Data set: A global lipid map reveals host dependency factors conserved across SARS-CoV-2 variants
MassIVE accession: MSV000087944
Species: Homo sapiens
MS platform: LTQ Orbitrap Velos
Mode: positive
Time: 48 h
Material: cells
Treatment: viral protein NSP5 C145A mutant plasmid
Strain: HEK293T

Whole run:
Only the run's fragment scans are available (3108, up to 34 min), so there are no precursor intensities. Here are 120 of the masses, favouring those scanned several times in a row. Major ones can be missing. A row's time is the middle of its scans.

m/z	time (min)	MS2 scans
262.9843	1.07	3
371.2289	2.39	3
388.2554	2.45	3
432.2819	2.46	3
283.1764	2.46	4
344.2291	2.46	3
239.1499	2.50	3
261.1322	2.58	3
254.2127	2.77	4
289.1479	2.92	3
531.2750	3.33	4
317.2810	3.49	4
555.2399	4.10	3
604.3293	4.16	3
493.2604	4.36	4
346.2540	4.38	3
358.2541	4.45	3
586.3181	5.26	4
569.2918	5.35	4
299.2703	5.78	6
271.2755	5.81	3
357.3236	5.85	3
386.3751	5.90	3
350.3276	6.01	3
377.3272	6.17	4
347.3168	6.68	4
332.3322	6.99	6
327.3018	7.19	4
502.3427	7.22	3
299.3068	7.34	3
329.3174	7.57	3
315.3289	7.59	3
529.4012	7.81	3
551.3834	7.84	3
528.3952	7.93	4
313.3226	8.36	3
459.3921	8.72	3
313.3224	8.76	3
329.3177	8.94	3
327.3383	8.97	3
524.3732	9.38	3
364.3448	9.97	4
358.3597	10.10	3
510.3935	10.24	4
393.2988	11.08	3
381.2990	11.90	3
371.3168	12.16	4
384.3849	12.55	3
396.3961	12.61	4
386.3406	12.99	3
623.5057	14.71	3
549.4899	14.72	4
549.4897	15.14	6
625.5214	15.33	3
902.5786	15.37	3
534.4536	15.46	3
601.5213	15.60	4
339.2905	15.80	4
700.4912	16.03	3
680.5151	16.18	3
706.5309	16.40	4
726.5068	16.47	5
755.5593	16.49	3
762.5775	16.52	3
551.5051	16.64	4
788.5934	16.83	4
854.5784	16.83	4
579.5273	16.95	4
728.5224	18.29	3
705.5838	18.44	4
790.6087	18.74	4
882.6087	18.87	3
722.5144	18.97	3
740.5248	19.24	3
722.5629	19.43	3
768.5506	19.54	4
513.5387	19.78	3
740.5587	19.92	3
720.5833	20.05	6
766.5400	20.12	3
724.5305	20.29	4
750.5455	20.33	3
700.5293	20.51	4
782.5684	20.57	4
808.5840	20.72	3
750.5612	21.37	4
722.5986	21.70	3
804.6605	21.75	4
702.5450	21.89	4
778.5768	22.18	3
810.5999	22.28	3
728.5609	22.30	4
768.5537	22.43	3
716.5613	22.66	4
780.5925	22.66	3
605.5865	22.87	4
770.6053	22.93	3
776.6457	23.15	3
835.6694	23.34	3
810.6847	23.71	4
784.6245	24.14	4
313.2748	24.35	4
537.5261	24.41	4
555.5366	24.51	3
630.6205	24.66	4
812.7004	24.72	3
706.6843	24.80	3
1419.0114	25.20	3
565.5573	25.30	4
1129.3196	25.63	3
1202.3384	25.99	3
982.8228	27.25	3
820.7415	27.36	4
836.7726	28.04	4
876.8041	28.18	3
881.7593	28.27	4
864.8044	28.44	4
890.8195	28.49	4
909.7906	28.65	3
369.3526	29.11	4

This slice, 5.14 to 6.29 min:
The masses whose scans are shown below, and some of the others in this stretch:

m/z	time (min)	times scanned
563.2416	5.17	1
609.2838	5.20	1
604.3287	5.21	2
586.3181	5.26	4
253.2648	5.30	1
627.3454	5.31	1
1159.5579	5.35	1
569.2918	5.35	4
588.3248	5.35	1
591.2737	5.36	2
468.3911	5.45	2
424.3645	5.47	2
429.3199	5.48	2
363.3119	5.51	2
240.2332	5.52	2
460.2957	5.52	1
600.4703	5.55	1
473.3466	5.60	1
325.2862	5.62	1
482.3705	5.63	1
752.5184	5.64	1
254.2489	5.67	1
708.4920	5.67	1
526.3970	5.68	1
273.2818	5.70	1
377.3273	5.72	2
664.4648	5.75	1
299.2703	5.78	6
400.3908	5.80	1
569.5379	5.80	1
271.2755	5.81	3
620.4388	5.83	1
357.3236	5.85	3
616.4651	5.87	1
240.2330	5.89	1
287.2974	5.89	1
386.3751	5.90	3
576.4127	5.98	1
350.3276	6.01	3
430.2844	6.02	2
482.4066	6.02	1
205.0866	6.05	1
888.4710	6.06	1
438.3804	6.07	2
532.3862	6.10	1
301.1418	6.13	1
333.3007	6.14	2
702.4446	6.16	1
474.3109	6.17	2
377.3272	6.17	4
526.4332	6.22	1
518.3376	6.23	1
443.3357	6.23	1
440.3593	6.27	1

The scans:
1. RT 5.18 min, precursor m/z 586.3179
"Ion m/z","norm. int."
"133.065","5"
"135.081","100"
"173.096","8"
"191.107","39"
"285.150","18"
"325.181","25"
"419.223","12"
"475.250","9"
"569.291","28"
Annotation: Tentatively CC(C)(c1ccc(O)cc1)c1ccc(OCC(O)COc2ccc(C(C)(C)c3ccc(OCC4CO4)cc3)cc2)cc1 or a related isomer (C36H40O6, [M+NH4]+). Class: Benzene and substituted derivatives.
Possible structures for C36H40O6 [M+NH4]+ (probability):
- CC(C)(c1ccc(O)cc1)c1ccc(OCC(O)COc2ccc(C(C)(C)c3ccc(OCC4CO4)cc3)cc2)cc1 (0.39)
- CC1(C)c2ccc(cc2)OCC(O)COc2ccc(cc2)C(C)(C)c2ccc(cc2)OCC(O)COc2ccc1cc2 (0.32)
- not listed (0.29)
Fragment ions:
- m/z 133.065 C9H9O+
- m/z 135.081 C9H11O+
- m/z 173.096 C12H13O+
- m/z 191.107 C12H15O2+
- m/z 285.150 C18H21O3+
- m/z 325.181 C21H25O3+
- m/z 419.223 C27H31O4+
- m/z 475.250 C30H35O5+
- m/z 569.291 C36H41O6+

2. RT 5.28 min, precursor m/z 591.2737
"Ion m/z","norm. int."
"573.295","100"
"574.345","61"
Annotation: Best ion formula, uncertain: C36H40NaO6+. Another ion of the same compound would help confirm this. Much of the strong signal is not assigned to this ion.

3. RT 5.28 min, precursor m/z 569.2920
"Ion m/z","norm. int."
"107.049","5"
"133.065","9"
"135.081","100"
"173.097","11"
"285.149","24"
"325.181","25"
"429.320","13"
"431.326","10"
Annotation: Tentatively CC(C)(c1ccc(O)cc1)c1ccc(OCC(O)COc2ccc(C(C)(C)c3ccc(OCC4CO4)cc3)cc2)cc1 or a related isomer (C36H40O6, [M+H]+). Class: Benzene and substituted derivatives.
Fragment ions:
- m/z 107.049 C7H7O+
- m/z 133.065 C9H9O+
- m/z 135.081 C9H11O+
- m/z 173.097 C12H13O+
- m/z 285.149 C18H21O3+
- m/z 325.181 C21H25O3+

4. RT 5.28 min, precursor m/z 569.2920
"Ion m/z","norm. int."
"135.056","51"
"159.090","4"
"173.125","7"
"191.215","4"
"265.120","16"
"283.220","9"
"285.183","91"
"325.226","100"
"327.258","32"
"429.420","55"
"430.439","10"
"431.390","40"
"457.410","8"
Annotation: Best ion formula, uncertain: C36H41O6+. A better scan would help confirm this. Much of the strong signal is not assigned to this ion.

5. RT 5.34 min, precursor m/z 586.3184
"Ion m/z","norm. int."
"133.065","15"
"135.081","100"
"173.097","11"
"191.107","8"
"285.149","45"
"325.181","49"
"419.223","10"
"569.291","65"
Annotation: Tentatively CC(C)(c1ccc(O)cc1)c1ccc(OCC(O)COc2ccc(C(C)(C)c3ccc(OCC4CO4)cc3)cc2)cc1 or a related isomer (C36H40O6, [M+NH4]+). Class: Benzene and substituted derivatives.
Possible structures for C36H40O6 [M+NH4]+ (probability):
- CC(C)(c1ccc(O)cc1)c1ccc(OCC(O)COc2ccc(C(C)(C)c3ccc(OCC4CO4)cc3)cc2)cc1 (0.39)
- CC1(C)c2ccc(cc2)OCC(O)COc2ccc(cc2)C(C)(C)c2ccc(cc2)OCC(O)COc2ccc1cc2 (0.32)
- not listed (0.29)
Fragment ions:
- m/z 133.065 C9H9O+
- m/z 135.081 C9H11O+
- m/z 173.097 C12H13O+
- m/z 191.107 C12H15O2+
- m/z 285.149 C18H21O3+
- m/z 325.181 C21H25O3+
- m/z 419.223 C27H31O4+
- m/z 569.291 C36H41O6+

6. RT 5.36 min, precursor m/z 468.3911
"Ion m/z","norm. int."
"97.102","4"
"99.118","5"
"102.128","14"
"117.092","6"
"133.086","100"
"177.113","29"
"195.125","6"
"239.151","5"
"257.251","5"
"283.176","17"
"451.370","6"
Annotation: Tentatively Hexaethylene glycol monododecyl ether, CCCCCCCCCCCCOCCOCCOCCOCCOCCOCCO or a related isomer (C24H50O7, [M+NH4]+).
Possible structures for C24H50O7 [M+NH4]+ (probability):
- Hexaethylene glycol monododecyl ether, CCCCCCCCCCCCOCCOCCOCCOCCOCCOCCO (0.33)
- not listed (0.67)
Fragment ions:
- m/z 97.102 C7H13+
- m/z 99.118 C7H15+
- m/z 117.092 C6H13O2+
- m/z 239.151 C10H23O6+
- m/z 283.176 C12H27O7+

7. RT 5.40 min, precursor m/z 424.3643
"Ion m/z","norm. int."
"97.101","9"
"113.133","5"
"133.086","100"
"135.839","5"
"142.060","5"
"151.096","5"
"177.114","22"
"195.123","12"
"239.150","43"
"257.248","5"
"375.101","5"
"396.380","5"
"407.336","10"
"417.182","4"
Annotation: Likely Laureth-5, CCCCCCCCCCCCOCCOCCOCCOCCOCCO or a close isomer (C22H46O6, [M+NH4]+). Class: Organooxygen compounds.
Possible structures for C22H46O6 [M+NH4]+ (probability):
- Laureth-5, CCCCCCCCCCCCOCCOCCOCCOCCOCCO (0.39)
- not listed (0.61)
Fragment ions:
- m/z 97.101 C7H13+
- m/z 113.133 C8H17+
- m/z 151.096 C6H15O4+
- m/z 195.123 C8H19O5+
- m/z 239.150 C10H23O6+

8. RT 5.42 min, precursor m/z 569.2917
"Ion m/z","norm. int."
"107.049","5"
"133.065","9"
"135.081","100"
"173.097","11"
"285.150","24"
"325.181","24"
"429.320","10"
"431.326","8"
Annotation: Tentatively CC(C)(c1ccc(O)cc1)c1ccc(OCC(O)COc2ccc(C(C)(C)c3ccc(OCC4CO4)cc3)cc2)cc1 or a related isomer (C36H40O6, [M+H]+). Class: Benzene and substituted derivatives.
Fragment ions:
- m/z 107.049 C7H7O+
- m/z 133.065 C9H9O+
- m/z 135.081 C9H11O+
- m/z 173.097 C12H13O+
- m/z 285.150 C18H21O3+
- m/z 325.181 C21H25O3+

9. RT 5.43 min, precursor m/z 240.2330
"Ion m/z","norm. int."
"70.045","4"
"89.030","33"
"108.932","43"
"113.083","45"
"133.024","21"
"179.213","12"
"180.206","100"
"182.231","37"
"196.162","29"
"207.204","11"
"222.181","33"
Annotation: Best ion formula, uncertain: C15H30NO+. A better scan would help confirm this. Much of the strong signal is not assigned to this ion.

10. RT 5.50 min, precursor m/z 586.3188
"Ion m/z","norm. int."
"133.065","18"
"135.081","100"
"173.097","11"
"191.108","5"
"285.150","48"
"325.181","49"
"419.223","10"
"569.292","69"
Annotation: Tentatively CC(C)(c1ccc(O)cc1)c1ccc(OCC(O)COc2ccc(C(C)(C)c3ccc(OCC4CO4)cc3)cc2)cc1 or a related isomer (C36H40O6, [M+NH4]+). Class: Benzene and substituted derivatives.
Possible structures for C36H40O6 [M+NH4]+ (probability):
- CC(C)(c1ccc(O)cc1)c1ccc(OCC(O)COc2ccc(C(C)(C)c3ccc(OCC4CO4)cc3)cc2)cc1 (0.39)
- CC1(C)c2ccc(cc2)OCC(O)COc2ccc(cc2)C(C)(C)c2ccc(cc2)OCC(O)COc2ccc1cc2 (0.32)
- not listed (0.29)
Fragment ions:
- m/z 133.065 C9H9O+
- m/z 135.081 C9H11O+
- m/z 173.097 C12H13O+
- m/z 191.108 C12H15O2+
- m/z 285.150 C18H21O3+
- m/z 325.181 C21H25O3+
- m/z 419.223 C27H31O4+
- m/z 569.292 C36H41O6+

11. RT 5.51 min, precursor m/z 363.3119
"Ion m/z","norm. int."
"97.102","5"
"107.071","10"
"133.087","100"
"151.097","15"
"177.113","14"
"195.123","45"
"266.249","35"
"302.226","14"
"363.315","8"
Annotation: Ion C20H43O5+, likely [M+H]+ of C20H42O5; structure open. Class: Organooxygen compounds.
Fragment ions:
- m/z 97.102 C7H13+
- m/z 107.071 C4H11O3+
- m/z 151.097 C6H15O4+
- m/z 195.123 C8H19O5+
- m/z 363.315 C20H43O5+ (precursor)

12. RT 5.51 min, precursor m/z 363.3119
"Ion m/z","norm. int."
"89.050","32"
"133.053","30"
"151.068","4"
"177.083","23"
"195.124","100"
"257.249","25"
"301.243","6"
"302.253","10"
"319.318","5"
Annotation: Tentatively 3,6,9,12-Tetraoxatetracosan-1-ol, CCCCCCCCCCCCOCCOCCOCCOCCO or a related isomer (C20H42O5, [M+H]+).
Fragment ions:
- m/z 195.124 C8H19O5+
- m/z 257.249 C16H33O2+

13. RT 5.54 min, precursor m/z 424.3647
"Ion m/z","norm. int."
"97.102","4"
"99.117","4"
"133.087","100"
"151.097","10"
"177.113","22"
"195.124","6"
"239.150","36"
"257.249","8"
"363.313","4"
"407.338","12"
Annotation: Likely Laureth-5, CCCCCCCCCCCCOCCOCCOCCOCCOCCO or a close isomer (C22H46O6, [M+NH4]+).
Fragment ions:
- m/z 97.102 C7H13+
- m/z 99.117 C7H15+
- m/z 151.097 C6H15O4+
- m/z 195.124 C8H19O5+
- m/z 239.150 C10H23O6+
- m/z 407.338 C22H47O6+

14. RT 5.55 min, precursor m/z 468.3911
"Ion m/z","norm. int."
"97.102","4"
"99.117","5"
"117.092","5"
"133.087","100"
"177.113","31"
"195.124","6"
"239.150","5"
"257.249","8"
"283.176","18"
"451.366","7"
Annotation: Tentatively Hexaethylene glycol monododecyl ether, CCCCCCCCCCCCOCCOCCOCCOCCOCCOCCO or a related isomer (C24H50O7, [M+NH4]+). Class: Organooxygen compounds.
Possible structures for C24H50O7 [M+NH4]+ (probability):
- Hexaethylene glycol monododecyl ether, CCCCCCCCCCCCOCCOCCOCCOCCOCCOCCO (0.34)
- not listed (0.66)
Fragment ions:
- m/z 97.102 C7H13+
- m/z 99.117 C7H15+
- m/z 117.092 C6H13O2+
- m/z 195.124 C8H19O5+
- m/z 239.150 C10H23O6+
- m/z 257.249 C16H33O2+
- m/z 283.176 C12H27O7+
- m/z 451.366 C24H51O7+

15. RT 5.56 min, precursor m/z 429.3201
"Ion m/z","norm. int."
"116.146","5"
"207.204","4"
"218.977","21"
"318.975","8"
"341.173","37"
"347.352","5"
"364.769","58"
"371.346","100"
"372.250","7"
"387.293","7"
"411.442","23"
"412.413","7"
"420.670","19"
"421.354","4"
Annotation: Elutes with scan 7, and together they fit one molecule, C22H46O6, as [M+NH4]+ there and [M+Na]+ here. That would make the ion C22H46NaO6+.

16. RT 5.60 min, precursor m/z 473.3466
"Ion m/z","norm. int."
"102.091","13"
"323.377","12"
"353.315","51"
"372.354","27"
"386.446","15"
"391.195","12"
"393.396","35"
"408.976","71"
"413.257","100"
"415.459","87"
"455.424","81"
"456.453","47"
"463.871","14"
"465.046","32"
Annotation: The ion is C24H50NaO7+. Another ion of the same compound would help confirm this. Much of the strong signal is not assigned to this ion.

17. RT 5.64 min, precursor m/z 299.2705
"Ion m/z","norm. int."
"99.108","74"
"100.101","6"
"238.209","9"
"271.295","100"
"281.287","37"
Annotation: Best ion formula, uncertain: C17H35N2O2+. A better scan would help confirm this. Much of the strong signal is not assigned to this ion.

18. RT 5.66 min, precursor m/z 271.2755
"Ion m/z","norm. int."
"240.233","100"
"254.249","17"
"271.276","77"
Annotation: Tentatively N-[3-(methylamino)propyl]dodecanamide, CCCCCCCCCCCC(=O)NCCCNC or a related isomer (C16H34N2O, [M+H]+).
Fragment ions:
- m/z 240.233 C15H30NO+
- m/z 254.249 C16H32NO+
- m/z 271.276 C16H35N2O+ (precursor)

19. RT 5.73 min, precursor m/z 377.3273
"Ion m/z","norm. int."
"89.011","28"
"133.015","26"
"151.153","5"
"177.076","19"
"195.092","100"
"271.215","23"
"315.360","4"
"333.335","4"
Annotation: The ion is C21H45O5+. A better scan would help confirm this. Much of the strong signal is not assigned to this ion.

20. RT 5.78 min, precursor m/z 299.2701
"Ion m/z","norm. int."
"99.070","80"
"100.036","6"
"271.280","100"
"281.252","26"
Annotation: The ion is C17H35N2O2+. A better scan would help confirm this. Much of the strong signal is not assigned to this ion.

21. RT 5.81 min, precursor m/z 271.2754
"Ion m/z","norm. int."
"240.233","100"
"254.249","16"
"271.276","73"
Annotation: Tentatively N-[3-(methylamino)propyl]dodecanamide, CCCCCCCCCCCC(=O)NCCCNC or a related isomer (C16H34N2O, [M+H]+).
Fragment ions:
- m/z 240.233 C15H30NO+
- m/z 254.249 C16H32NO+
- m/z 271.276 C16H35N2O+ (precursor)

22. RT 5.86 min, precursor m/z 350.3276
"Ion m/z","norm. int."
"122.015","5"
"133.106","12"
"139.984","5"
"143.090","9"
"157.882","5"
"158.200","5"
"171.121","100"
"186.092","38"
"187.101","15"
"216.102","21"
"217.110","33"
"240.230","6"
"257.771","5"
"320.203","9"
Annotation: Best ion formula, uncertain: C19H44NO4+. The call may need more than this one scan. Much of the strong signal is not assigned to this ion.

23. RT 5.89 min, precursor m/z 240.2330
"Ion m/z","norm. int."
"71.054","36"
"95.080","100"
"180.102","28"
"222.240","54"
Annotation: Best ion formula, uncertain: C15H30NO+. Much of the strong signal is not assigned to this ion.

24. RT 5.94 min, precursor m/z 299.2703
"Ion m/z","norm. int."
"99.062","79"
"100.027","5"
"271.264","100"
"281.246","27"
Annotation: The ion is C17H35N2O2+. A better scan would help confirm this. Much of the strong signal is not assigned to this ion.

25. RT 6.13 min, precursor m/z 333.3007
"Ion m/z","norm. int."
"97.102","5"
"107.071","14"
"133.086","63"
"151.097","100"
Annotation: Tentatively 2-[2-(2-tridecoxyethoxy)ethoxy]ethanol, CCCCCCCCCCCCCOCCOCCOCCO or a related isomer (C19H40O4, [M+H]+).
Possible structures for C19H40O4 [M+H]+ (probability):
- 2-[2-(2-tridecoxyethoxy)ethoxy]ethanol, CCCCCCCCCCCCCOCCOCCOCCO (0.34)
- 2-[2-[2-(11-methyldodecoxy)ethoxy]ethoxy]ethanol, CC(C)CCCCCCCCCCOCCOCCOCCO (0.08)
- not listed (0.58)
Fragment ions:
- m/z 97.102 C7H13+
- m/z 107.071 C4H11O3+
- m/z 151.097 C6H15O4+

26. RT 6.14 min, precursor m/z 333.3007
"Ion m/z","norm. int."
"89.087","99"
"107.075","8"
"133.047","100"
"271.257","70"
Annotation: The ion is C19H41O4+. A better scan would help confirm this. Much of the strong signal is not assigned to this ion.

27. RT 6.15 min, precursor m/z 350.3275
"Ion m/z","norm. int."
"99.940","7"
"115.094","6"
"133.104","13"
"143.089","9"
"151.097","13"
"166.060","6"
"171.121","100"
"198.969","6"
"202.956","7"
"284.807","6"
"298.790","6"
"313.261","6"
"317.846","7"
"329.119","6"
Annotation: Best ion formula, uncertain: C19H44NO4+. Another ion of the same compound would help confirm this. Much of the strong signal is not assigned to this ion.

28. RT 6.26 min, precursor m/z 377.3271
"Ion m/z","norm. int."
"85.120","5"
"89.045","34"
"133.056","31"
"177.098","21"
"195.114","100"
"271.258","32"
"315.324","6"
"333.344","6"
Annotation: The ion is C21H45O5+. A better scan would help confirm this. Much of the strong signal is not assigned to this ion.

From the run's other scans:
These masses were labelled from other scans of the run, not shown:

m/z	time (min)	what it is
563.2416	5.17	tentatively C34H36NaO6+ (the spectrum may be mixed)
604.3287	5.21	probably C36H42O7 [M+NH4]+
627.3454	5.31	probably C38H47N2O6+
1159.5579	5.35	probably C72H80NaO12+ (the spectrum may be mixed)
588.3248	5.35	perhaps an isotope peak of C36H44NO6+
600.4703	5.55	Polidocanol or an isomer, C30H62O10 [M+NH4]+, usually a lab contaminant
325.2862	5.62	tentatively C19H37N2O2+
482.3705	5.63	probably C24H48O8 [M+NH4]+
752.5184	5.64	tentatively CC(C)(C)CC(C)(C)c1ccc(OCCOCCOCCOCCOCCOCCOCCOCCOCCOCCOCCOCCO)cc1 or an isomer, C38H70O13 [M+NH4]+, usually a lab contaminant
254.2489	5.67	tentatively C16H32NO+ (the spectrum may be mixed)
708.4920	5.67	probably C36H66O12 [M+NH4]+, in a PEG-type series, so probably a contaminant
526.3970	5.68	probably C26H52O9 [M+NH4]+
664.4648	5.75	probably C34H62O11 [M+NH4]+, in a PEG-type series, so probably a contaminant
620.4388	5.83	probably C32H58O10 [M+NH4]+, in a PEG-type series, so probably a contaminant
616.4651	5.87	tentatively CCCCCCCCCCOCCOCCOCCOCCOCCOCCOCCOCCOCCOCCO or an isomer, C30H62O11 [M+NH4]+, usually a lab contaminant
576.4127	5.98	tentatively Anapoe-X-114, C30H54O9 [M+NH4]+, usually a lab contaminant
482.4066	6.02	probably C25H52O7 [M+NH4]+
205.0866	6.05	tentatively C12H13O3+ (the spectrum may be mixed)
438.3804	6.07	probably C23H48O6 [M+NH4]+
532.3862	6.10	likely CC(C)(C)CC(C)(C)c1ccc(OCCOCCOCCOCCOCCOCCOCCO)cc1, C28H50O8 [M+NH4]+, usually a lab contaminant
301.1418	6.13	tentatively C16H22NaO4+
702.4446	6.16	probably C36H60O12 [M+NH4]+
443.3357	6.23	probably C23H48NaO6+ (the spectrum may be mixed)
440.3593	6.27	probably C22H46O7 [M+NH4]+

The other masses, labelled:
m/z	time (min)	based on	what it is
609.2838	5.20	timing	probably [M+Na]+ of the molecule that gives 604.3287 (C36H42O7)
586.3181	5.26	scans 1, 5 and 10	tentatively CC(C)(c1ccc(O)cc1)c1ccc(OCC(O)COc2ccc(C(C)(C)c3ccc(OCC4CO4)cc3)cc2)cc1 or an isomer, C36H40O6 [M+NH4]+, usually a lab contaminant
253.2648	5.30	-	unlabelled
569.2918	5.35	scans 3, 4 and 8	tentatively CC(C)(c1ccc(O)cc1)c1ccc(OCC(O)COc2ccc(C(C)(C)c3ccc(OCC4CO4)cc3)cc2)cc1 or an isomer, C36H40O6 [M+H]+, usually a lab contaminant
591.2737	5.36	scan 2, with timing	probably [M+Na]+ of the molecule that gives 569.2918 (C36H40O6), usually a lab contaminant
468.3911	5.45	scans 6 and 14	tentatively Hexaethylene glycol monododecyl ether or an isomer, C24H50O7 [M+NH4]+, usually a lab contaminant
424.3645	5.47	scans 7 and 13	likely Laureth-5 or an isomer, C22H46O6 [M+NH4]+, usually a lab contaminant
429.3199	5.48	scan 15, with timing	probably [M+Na]+ of the molecule that gives 424.3645 (likely Laureth-5 or an isomer), usually a lab contaminant
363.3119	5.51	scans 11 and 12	tentatively 3,6,9,12-Tetraoxatetracosan-1-ol or an isomer, C20H42O5 [M+H]+, usually a lab contaminant
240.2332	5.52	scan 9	tentatively C15H30NO+ (the spectrum may be mixed)
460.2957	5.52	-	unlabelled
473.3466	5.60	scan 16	probably C24H50NaO7+ (the spectrum may be mixed)
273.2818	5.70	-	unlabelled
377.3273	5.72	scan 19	probably C21H45O5+ (the spectrum may be mixed)
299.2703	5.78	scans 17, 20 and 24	tentatively C17H35N2O2+ (the spectrum may be mixed)
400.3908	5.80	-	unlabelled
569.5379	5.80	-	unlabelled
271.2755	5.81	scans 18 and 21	tentatively N-[3-(methylamino)propyl]dodecanamide or an isomer, C16H34N2O [M+H]+, usually a lab contaminant
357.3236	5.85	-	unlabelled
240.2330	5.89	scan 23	tentatively C15H30NO+ (the spectrum may be mixed)
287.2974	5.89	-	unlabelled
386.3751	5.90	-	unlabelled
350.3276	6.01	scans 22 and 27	tentatively C19H44NO4+ (the spectrum may be mixed)
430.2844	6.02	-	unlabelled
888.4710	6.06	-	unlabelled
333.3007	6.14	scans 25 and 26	tentatively 2-[2-(2-tridecoxyethoxy)ethoxy]ethanol or an isomer, C19H40O4 [M+H]+, usually a lab contaminant
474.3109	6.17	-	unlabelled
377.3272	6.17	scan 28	probably C21H45O5+ (the spectrum may be mixed)
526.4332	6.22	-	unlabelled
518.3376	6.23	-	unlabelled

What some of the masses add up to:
- At 5.21 min, 2 masses probably come from one molecule, C36H42O7: 604.3287 [M+NH4]+ and 609.2838 [M+Na]+.
- At 5.35 min, 2 masses probably come from one molecule, tentatively CC(C)(c1ccc(O)cc1)c1ccc(OCC(O)COc2ccc(C(C)(C)c3ccc(OCC4CO4)cc3)cc2)cc1 or an isomer (C36H40O6), usually a lab contaminant: 569.2918 [M+H]+ and 591.2737 [M+Na]+.
- At 5.47 min, 2 masses probably come from one molecule, likely Laureth-5 or an isomer (C22H46O6), usually a lab contaminant: 424.3645 [M+NH4]+ and 429.3199 [M+Na]+.